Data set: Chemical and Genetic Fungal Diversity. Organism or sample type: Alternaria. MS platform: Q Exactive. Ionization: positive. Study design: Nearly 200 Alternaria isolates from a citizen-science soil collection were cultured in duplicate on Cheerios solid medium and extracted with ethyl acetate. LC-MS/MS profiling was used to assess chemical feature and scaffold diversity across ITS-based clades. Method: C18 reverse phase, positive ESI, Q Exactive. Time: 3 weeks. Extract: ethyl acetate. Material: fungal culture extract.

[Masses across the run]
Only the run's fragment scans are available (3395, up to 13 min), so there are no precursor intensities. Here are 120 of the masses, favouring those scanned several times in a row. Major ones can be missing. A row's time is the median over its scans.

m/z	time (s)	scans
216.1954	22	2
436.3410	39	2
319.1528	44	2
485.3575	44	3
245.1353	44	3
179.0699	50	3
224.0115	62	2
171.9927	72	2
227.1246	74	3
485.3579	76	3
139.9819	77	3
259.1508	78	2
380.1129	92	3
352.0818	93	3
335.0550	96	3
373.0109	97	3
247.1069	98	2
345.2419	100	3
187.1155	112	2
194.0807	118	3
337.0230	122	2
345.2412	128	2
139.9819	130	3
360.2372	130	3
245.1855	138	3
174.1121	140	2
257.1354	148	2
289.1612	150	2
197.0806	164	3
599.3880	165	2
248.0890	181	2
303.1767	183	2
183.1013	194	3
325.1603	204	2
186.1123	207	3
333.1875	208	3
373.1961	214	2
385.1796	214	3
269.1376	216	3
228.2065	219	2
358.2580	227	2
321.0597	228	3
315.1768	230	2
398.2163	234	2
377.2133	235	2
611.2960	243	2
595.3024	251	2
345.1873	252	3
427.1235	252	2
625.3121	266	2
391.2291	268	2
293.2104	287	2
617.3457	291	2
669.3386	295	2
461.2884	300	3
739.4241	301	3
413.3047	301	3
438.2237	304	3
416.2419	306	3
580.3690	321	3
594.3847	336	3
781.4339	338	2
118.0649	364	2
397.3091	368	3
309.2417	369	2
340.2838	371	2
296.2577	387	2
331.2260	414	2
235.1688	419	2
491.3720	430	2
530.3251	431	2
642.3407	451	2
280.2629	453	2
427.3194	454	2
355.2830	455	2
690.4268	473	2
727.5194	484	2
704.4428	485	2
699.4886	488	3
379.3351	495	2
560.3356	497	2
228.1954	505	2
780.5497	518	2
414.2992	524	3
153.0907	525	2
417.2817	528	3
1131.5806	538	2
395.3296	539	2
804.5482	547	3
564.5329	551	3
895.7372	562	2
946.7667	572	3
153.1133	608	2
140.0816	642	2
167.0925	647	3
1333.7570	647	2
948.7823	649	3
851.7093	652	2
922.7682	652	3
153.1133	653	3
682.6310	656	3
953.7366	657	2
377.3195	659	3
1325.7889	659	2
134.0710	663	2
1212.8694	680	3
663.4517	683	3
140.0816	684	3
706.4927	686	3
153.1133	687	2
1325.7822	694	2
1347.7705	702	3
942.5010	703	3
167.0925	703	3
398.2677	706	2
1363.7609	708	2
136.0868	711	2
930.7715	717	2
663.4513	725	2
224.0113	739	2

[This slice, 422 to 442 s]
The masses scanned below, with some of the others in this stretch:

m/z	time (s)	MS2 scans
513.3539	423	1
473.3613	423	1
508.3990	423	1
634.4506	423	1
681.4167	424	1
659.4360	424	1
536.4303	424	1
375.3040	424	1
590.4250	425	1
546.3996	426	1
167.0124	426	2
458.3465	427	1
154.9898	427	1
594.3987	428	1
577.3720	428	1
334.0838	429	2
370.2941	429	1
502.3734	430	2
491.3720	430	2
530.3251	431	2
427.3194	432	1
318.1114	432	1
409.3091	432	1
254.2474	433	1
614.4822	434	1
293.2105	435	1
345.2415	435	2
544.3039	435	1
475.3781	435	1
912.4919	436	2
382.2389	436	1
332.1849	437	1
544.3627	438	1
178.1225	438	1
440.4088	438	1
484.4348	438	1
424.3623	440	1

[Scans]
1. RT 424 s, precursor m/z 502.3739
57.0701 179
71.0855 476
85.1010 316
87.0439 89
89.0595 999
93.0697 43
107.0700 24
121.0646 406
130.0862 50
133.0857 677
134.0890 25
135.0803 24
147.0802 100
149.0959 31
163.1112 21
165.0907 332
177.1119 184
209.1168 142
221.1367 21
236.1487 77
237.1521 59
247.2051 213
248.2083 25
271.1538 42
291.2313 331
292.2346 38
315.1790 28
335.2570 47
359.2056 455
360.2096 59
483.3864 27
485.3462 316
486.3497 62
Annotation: C27H52NO7+; most likely C27H48O7 as [M+NH4]+. No structure assigned. Estimated probability 0.98. Class: Benzene and substituted derivatives.
Fragment ions:
- 57.0701 C4H9+
- 71.0855 C5H11+
- 85.1010 C6H13+
- 87.0439 C4H7O2+
- 93.0697 C7H9+
- 121.0646 C8H9O+
- 147.0802 C10H11O+
- 165.0907 C10H13O2+
- 209.1168 C12H17O3+
- 236.1487 C10H22NO5+
- 247.2051 C17H27O+
- 271.1538 C14H23O5+
- 359.2056 C18H31O7+
- 485.3462 C27H49O7+
Candidates for C27H48O7 [M+NH4]+, with the chance of each:
- CCCCCCC(C)(C)c1ccc(OCCOCCOCCOCCOCCOCCO)cc1, p=21%
- CCCCCCCCCc1ccc(OCCOCCOCCOCCOCCOCCO)cc1, p=14%
- other, p=65%

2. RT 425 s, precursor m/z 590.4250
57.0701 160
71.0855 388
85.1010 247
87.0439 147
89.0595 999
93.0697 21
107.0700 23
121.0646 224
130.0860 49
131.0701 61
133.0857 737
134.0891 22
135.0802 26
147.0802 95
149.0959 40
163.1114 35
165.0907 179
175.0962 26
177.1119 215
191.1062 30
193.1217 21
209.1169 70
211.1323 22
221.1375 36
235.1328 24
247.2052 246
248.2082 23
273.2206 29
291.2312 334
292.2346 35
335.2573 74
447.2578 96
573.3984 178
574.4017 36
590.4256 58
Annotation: Tentatively CCCCCCCCCc1ccc(OCCOCCOCCOCCOCCOCCOCCOCCO)cc1 or a related isomer (C31H56O9, [M+NH4]+). Estimated probability 0.52. Class: Phenol ethers.
Fragment ions:
- 57.0701 C4H9+
- 71.0855 C5H11+
- 85.1010 C6H13+
- 87.0439 C4H7O2+
- 121.0646 C8H9O+
- 131.0701 C6H11O3+
- 147.0802 C10H11O+
- 165.0907 C10H13O2+
- 209.1169 C12H17O3+
- 247.2052 C17H27O+
- 291.2312 C19H31O2+
- 447.2578 C22H39O9+
- 573.3984 C31H57O9+
- 590.4256 precursor
Candidates for C31H56O9 [M+NH4]+, with the chance of each:
- CCCCCCCCCc1ccc(OCCOCCOCCOCCOCCOCCOCCOCCO)cc1, p=30%
- CCCCCCC(C)(C)c1ccc(OCCOCCOCCOCCOCCOCCOCCOCCO)cc1, p=20%
- other, p=50%

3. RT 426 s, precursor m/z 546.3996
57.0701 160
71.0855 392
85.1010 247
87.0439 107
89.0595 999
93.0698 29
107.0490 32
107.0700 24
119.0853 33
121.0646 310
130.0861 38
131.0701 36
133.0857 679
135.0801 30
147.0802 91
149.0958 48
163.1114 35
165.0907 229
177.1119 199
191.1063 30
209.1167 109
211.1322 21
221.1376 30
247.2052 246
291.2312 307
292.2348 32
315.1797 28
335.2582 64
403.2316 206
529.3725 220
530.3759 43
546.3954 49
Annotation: Tentatively CCCCCCCCCc1ccc(OCCOCCOCCOCCOCCOCCOCCO)cc1 or a related isomer (C29H52O8, [M+NH4]+). Estimated probability 0.52. Class: Benzene and substituted derivatives.
Fragment ions:
- 57.0701 C4H9+
- 71.0855 C5H11+
- 85.1010 C6H13+
- 87.0439 C4H7O2+
- 121.0646 C8H9O+
- 147.0802 C10H11O+
- 149.0958 C10H13O+
- 165.0907 C10H13O2+
- 209.1167 C12H17O3+
- 247.2052 C17H27O+
- 291.2312 C19H31O2+
- 403.2316 C20H35O8+
- 529.3725 C29H53O8+
- 546.3954 precursor
Candidates for C29H52O8 [M+NH4]+, with the chance of each:
- CCCCCCCCCc1ccc(OCCOCCOCCOCCOCCOCCOCCO)cc1, p=22%
- CCCCCCC(C)(C)c1ccc(OCCOCCOCCOCCOCCOCCOCCO)cc1, p=18%
- other, p=60%

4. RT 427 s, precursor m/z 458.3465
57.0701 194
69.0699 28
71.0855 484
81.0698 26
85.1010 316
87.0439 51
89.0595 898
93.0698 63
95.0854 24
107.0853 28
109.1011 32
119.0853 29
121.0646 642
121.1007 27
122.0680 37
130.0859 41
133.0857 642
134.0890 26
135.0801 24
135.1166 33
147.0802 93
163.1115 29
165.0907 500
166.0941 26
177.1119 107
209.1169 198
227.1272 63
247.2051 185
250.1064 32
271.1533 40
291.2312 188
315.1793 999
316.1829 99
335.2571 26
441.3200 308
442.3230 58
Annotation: C25H48NO6+; most likely C25H44O6 as [M+NH4]+. No structure assigned. Estimated probability 0.98. Class: Benzene and substituted derivatives.
Fragment ions:
- 57.0701 C4H9+
- 71.0855 C5H11+
- 85.1010 C6H13+
- 87.0439 C4H7O2+
- 93.0698 C7H9+
- 121.0646 C8H9O+
- 147.0802 C10H11O+
- 165.0907 C10H13O2+
- 209.1169 C12H17O3+
- 227.1272 C12H19O4+
- 247.2051 C17H27O+
- 315.1793 C16H27O6+
- 441.3200 C25H45O6+
Candidates for C25H44O6 [M+NH4]+, with the chance of each:
- CCCCCCC(C)(C)c1ccc(OCCOCCOCCOCCOCCO)cc1, p=28%
- CCCCCCCCCc1ccc(OCCOCCOCCOCCOCCO)cc1, p=14%
- other, p=58%

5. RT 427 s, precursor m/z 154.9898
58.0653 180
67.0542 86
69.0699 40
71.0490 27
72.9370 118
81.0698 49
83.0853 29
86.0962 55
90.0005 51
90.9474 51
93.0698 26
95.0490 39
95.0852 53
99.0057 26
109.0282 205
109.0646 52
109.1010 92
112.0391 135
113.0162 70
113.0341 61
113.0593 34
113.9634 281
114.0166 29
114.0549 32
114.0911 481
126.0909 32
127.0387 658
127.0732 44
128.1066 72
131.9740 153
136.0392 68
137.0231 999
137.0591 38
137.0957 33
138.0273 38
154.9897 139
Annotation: Likely iron adduct ion: FeC4H7N2O+. A better scan would help confirm this. Estimated probability 0.91.

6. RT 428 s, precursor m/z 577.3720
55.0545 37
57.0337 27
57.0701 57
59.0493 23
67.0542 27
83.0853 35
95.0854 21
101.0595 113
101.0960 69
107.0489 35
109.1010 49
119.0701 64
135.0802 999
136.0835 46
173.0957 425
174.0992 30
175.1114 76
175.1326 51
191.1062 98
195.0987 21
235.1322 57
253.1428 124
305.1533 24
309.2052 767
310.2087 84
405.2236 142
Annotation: C33H53O8+; most likely C33H52O8 as [M+H]+. No structure assigned. Estimated probability 0.79.
Fragment ions:
- 57.0701 C4H9+
- 101.0595 C5H9O2+
- 101.0960 C6H13O+
- 109.1010 C8H13+
- 119.0701 C5H11O3+
- 135.0802 C9H11O+
- 173.0957 C12H13O+
- 175.1114 C12H15O+
- 175.1326 C9H19O3+
- 191.1062 C12H15O2+
- 235.1322 C14H19O3+
- 253.1428 C14H21O4+
- 309.2052 C18H29O4+
Candidates for C33H52O8 [M+H]+, with the chance of each:
- CCCCOCCOCC(O)COc1ccc(C(C)(C)c2ccc(OCC(O)COCCOCCCC)cc2)cc1 (in silico), p=17%
- other, p=83%

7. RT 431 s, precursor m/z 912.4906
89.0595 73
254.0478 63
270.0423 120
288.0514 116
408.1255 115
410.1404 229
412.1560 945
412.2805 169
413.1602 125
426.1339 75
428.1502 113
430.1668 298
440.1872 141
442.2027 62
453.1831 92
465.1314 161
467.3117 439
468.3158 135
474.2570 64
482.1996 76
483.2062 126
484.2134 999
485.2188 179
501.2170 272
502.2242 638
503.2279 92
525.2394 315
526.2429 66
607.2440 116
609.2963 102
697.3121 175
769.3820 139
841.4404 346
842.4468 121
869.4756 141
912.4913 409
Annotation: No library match. Formula: undetermined. Fragments with one fitting formula: 89.0595 C4H9O2+.

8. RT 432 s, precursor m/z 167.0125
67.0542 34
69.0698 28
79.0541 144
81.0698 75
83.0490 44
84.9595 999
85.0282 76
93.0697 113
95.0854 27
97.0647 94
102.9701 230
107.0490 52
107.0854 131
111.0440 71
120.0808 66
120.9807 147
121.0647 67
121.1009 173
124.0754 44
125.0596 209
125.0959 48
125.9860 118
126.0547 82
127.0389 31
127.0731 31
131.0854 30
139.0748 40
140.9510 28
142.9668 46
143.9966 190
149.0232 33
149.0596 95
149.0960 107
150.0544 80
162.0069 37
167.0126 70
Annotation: Likely calcium adduct ion: CaC5H7N2O2+. A better scan would help confirm this. Estimated probability 0.87.

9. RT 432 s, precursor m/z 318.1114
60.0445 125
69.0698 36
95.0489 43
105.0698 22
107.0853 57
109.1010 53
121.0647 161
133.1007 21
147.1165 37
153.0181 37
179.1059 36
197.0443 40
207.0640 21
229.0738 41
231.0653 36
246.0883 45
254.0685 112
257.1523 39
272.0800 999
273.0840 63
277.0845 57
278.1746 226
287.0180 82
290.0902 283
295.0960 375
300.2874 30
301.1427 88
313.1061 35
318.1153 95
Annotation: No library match. Formula: undetermined. Fragments with one fitting formula: 121.0647 C8H9O+, 109.1010 C8H13+, 107.0853 C8H11+, 60.0445 C2H6NO+.

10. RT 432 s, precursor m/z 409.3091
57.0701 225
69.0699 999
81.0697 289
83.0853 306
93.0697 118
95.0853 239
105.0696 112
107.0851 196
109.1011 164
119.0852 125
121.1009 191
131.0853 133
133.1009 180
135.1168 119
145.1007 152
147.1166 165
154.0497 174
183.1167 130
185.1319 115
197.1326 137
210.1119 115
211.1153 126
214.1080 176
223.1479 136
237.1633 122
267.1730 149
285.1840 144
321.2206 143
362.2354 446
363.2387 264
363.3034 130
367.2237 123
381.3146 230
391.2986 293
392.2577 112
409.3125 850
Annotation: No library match. Formula: undetermined. Losses from the precursor: H2O to 391.2986, CO to 381.3146, CH2O2 to 363.3034. Fragments with one fitting formula: 154.0497 C7H8NO3+, 147.1166 C11H15+, 145.1007 C11H13+, 135.1168 C10H15+, 133.1009 C10H13+, 131.0853 C10H11+, 121.1009 C9H13+, 119.0852 C9H11+, 109.1011 C8H13+, 107.0851 C8H11+, 105.0696 C8H9+, 95.0853 C7H11+, 93.0697 C7H9+, 83.0853 C6H11+, 81.0697 C6H9+, 69.0699 C5H9+, 57.0701 C4H9+.

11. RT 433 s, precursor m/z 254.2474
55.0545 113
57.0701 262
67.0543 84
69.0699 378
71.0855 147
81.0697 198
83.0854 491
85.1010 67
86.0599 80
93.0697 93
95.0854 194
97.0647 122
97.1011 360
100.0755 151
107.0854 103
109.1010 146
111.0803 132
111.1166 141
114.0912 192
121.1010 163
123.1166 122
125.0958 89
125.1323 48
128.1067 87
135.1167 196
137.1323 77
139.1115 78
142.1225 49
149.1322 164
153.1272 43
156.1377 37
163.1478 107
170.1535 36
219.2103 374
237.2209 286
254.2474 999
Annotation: C16H32NO+; most likely C16H31NO as [M+H]+. No structure assigned. Estimated probability 0.75. Class: Fatty Acyls.
Fragment ions:
- 55.0545 C4H7+
- 57.0701 C4H9+
- 67.0543 C5H7+
- 69.0699 C5H9+
- 71.0855 C5H11+
- 81.0697 C6H9+
- 83.0854 C6H11+
- 85.1010 C6H13+
- 86.0599 C4H8NO+
- 93.0697 C7H9+
- 95.0854 C7H11+
- 97.0647 C6H9O+
- 97.1011 C7H13+
- 100.0755 C5H10NO+
- 107.0854 C8H11+
- 109.1010 C8H13+
- 111.0803 C7H11O+
- 111.1166 C8H15+
- 114.0912 C6H12NO+
- 121.1010 C9H13+
- 123.1166 C9H15+
- 125.0958 C8H13O+
- 125.1323 C9H17+
- 128.1067 C7H14NO+
- 135.1167 C10H15+
- 137.1323 C10H17+
- 139.1115 C9H15O+
- 142.1225 C8H16NO+
- 153.1272 C10H17O+
- 156.1377 C9H18NO+
- 170.1535 C10H20NO+
- 219.2103 C16H27+
- 237.2209 C16H29O+
- 254.2474 precursor

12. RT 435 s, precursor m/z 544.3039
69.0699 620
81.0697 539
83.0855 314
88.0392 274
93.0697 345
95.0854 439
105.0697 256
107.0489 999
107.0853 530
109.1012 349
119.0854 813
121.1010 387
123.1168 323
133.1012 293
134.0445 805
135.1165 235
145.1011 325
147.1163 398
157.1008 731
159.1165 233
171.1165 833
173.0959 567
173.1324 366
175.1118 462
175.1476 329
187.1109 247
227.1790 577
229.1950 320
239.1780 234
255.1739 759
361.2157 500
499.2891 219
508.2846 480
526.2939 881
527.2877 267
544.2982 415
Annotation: C34H42NO5+; most likely C34H41NO5 as [M+H]+. No structure assigned. Estimated probability 0.82.
Fragment ions:
- 69.0699 C5H9+
- 81.0697 C6H9+
- 83.0855 C6H11+
- 88.0392 C3H6NO2+
- 93.0697 C7H9+
- 95.0854 C7H11+
- 105.0697 C8H9+
- 107.0489 C7H7O+
- 107.0853 C8H11+
- 109.1012 C8H13+
- 119.0854 C9H11+
- 121.1010 C9H13+
- 123.1168 C9H15+
- 133.1012 C10H13+
- 134.0445 C4H8NO4+
- 135.1165 C10H15+
- 145.1011 C11H13+
- 147.1163 C11H15+
- 157.1008 C12H13+
- 159.1165 C12H15+
- 171.1165 C13H15+
- 173.0959 C12H13O+
- 173.1324 C13H17+
- 175.1118 C12H15O+
- 175.1476 C13H19+
- 187.1109 C13H15O+
- 227.1790 C17H23+
- 229.1950 C17H25+
- 239.1780 C18H23+
- 255.1739 C18H23O+
- 361.2157 C25H29O2+
- 508.2846 C34H38NO3+
- 526.2939 C34H40NO4+
- 544.2982 precursor
Candidates for C34H41NO5 [M+H]+, with the chance of each:
- Phomapyrrolidone C, CC1=CC2(C)C(=C(C)C3C4CC(C)CC(C)C4C4Oc5ccc(cc5)CC5(O)N=C(O)C6(OC56)C(=O)C2C43)C1C, p=20%
- other, p=80%

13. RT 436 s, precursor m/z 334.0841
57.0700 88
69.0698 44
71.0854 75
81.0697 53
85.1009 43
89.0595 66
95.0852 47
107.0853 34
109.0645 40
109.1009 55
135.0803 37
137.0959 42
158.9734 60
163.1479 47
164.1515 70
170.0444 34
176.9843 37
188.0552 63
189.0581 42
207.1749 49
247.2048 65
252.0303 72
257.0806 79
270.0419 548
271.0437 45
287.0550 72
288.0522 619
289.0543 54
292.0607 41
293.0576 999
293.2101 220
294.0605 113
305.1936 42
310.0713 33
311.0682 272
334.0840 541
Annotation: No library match. Formula: undetermined. Fragments with one fitting formula: 109.1009 C8H13+, 89.0595 C4H9O2+, 81.0697 C6H9+, 71.0854 C5H11+, 57.0700 C4H9+.

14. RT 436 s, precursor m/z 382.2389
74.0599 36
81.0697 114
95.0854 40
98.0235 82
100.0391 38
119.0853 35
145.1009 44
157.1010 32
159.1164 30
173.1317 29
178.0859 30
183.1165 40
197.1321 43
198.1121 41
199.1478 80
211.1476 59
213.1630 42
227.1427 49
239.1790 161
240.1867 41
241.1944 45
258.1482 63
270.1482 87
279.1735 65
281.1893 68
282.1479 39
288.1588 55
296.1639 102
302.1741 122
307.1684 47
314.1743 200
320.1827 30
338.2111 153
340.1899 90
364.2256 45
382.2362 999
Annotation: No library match. Formula: undetermined. Fragments with one fitting formula: 173.1317 C13H17+, 159.1164 C12H15+, 157.1010 C12H13+, 145.1009 C11H13+, 119.0853 C9H11+, 100.0391 C4H6NO2+, 98.0235 C4H4NO2+, 95.0854 C7H11+, 81.0697 C6H9+, 74.0599 C3H8NO+.

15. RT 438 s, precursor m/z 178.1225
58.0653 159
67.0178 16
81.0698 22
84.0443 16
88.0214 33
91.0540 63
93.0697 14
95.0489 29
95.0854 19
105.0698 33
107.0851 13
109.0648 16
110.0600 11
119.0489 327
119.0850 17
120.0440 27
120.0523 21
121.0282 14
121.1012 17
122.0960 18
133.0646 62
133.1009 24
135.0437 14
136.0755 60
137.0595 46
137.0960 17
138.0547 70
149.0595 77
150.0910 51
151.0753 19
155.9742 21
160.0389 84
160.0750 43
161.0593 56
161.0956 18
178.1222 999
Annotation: Ion formula probably C11H16NO+. Estimated probability 0.81.
Fragment ions:
- 58.0653 C3H8N+
- 67.0178 C4H3O+
- 81.0698 C6H9+
- 84.0443 C4H6NO+
- 91.0540 C7H7+
- 93.0697 C7H9+
- 95.0489 C6H7O+
- 95.0854 C7H11+
- 105.0698 C8H9+
- 109.0648 C7H9O+
- 119.0489 C8H7O+
- 119.0850 C9H11+
- 120.0440 C7H6NO+
- 121.1012 C9H13+
- 122.0960 C8H12N+
- 133.0646 C9H9O+
- 133.1009 C10H13+
- 136.0755 C8H10NO+
- 137.0960 C9H13O+
- 150.0910 C9H12NO+
- 161.0956 C11H13O+
- 178.1222 precursor

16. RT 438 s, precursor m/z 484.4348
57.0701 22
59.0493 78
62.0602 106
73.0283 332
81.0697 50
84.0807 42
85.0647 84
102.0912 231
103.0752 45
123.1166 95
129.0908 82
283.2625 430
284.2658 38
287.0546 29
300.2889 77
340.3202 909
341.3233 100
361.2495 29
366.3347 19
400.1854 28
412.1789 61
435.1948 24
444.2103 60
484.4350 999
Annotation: Ion formula probably C29H58NO4+. Estimated probability 0.88.
Fragment ions:
- 59.0493 C3H7O+
- 62.0602 C2H8NO+
- 73.0283 C3H5O2+
- 81.0697 C6H9+
- 84.0807 C5H10N+
- 85.0647 C5H9O+
- 102.0912 C5H12NO+
- 103.0752 C5H11O2+
- 123.1166 C9H15+
- 129.0908 C7H13O2+
- 283.2625 C18H35O2+
- 300.2889 C18H38NO2+
- 340.3202 C21H42NO2+
- 484.4350 precursor

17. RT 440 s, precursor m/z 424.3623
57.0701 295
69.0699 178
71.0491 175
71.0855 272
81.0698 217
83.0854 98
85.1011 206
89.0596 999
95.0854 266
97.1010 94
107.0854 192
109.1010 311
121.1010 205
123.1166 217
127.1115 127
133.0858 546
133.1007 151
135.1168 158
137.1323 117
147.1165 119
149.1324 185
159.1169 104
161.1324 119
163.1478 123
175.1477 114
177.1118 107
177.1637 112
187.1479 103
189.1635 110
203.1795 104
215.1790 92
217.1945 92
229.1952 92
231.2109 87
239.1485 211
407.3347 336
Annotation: [M+NH4]+ of C22H46O6; probably Laureth-5, CCCCCCCCCCCCOCCOCCOCCOCCOCCO or a near isomer. Estimated probability 0.72. Class: Organooxygen compounds.
Fragment ions:
- 57.0701 C4H9+
- 69.0699 C5H9+
- 71.0491 C4H7O+
- 71.0855 C5H11+
- 81.0698 C6H9+
- 83.0854 C6H11+
- 85.1011 C6H13+
- 95.0854 C7H11+
- 97.1010 C7H13+
- 107.0854 C8H11+
- 109.1010 C8H13+
- 121.1010 C9H13+
- 123.1166 C9H15+
- 127.1115 C8H15O+
- 133.1007 C10H13+
- 135.1168 C10H15+
- 137.1323 C10H17+
- 147.1165 C11H15+
- 149.1324 C11H17+
- 159.1169 C12H15+
- 161.1324 C12H17+
- 163.1478 C12H19+
- 175.1477 C13H19+
- 177.1637 C13H21+
- 187.1479 C14H19+
- 189.1635 C14H21+
- 203.1795 C15H23+
- 215.1790 C16H23+
- 217.1945 C16H25+
- 229.1952 C17H25+
- 231.2109 C17H27+
- 239.1485 C10H23O6+
- 407.3347 C22H47O6+
Candidates for C22H46O6 [M+NH4]+, with the chance of each:
- Laureth-5, CCCCCCCCCCCCOCCOCCOCCOCCOCCO, p=18%
- CCCCCCCCCCC(C)OCCOCCOCCOCCOCCO, p=8%
- CCCCCCCCCC(CC)OCCOCCOCCOCCOCCO, p=5%
- other, p=69%

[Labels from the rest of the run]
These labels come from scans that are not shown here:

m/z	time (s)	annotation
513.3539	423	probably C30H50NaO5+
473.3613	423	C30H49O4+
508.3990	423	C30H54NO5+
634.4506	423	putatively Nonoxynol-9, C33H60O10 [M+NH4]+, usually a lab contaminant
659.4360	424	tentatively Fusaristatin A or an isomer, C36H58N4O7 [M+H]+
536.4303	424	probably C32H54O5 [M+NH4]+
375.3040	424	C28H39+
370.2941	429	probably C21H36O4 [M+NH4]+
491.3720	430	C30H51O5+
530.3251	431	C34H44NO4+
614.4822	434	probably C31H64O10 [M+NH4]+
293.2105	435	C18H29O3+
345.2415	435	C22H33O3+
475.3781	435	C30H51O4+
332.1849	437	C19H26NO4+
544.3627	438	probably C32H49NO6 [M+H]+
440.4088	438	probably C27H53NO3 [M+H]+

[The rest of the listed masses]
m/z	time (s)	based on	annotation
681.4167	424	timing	probably [M+Na]+ of the molecule that gives 659.4360 (tentatively Fusaristatin A or an isomer)
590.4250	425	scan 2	tentatively CCCCCCCCCc1ccc(OCCOCCOCCOCCOCCOCCOCCOCCO)cc1 or an isomer, C31H56O9 [M+NH4]+, usually a lab contaminant
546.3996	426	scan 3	tentatively CCCCCCCCCc1ccc(OCCOCCOCCOCCOCCOCCOCCO)cc1 or an isomer, C29H52O8 [M+NH4]+, usually a lab contaminant
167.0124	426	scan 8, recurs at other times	probably a calcium adduct ion (perhaps background, or a peak's tail)
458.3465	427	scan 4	probably C25H44O6 [M+NH4]+, in a PEG-type series, so probably a contaminant
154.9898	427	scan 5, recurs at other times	probably an iron adduct ion (perhaps background, or a peak's tail)
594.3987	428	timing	probably [M+NH4]+ of the molecule that gives 577.3720 (C33H52O8)
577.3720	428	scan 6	probably C33H52O8 [M+H]+
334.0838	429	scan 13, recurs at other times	unlabelled (perhaps background, or a peak's tail)
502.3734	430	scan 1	probably C27H48O7 [M+NH4]+, in a PEG-type series, so probably a contaminant
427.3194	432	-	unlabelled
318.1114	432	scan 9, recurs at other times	unlabelled (perhaps background, or a peak's tail)
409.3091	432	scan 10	unlabelled
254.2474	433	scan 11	probably C16H31NO [M+H]+
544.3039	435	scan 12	probably C34H41NO5 [M+H]+
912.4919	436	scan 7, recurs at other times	unlabelled (perhaps background, or a peak's tail)
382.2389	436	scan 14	unlabelled
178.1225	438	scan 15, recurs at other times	tentatively C11H16NO+ (perhaps background, or a peak's tail)
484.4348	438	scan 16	tentatively C29H58NO4+
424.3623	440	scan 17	likely Laureth-5 or an isomer, C22H46O6 [M+NH4]+, usually a lab contaminant

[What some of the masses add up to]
- At 424 s, 2 masses probably come from one molecule, tentatively Fusaristatin A or an isomer (C36H58N4O7): 659.4360 [M+H]+ and 681.4167 [M+Na]+.
- At 428 s, 2 masses probably come from one molecule, C33H52O8: 577.3720 [M+H]+ and 594.3987 [M+NH4]+.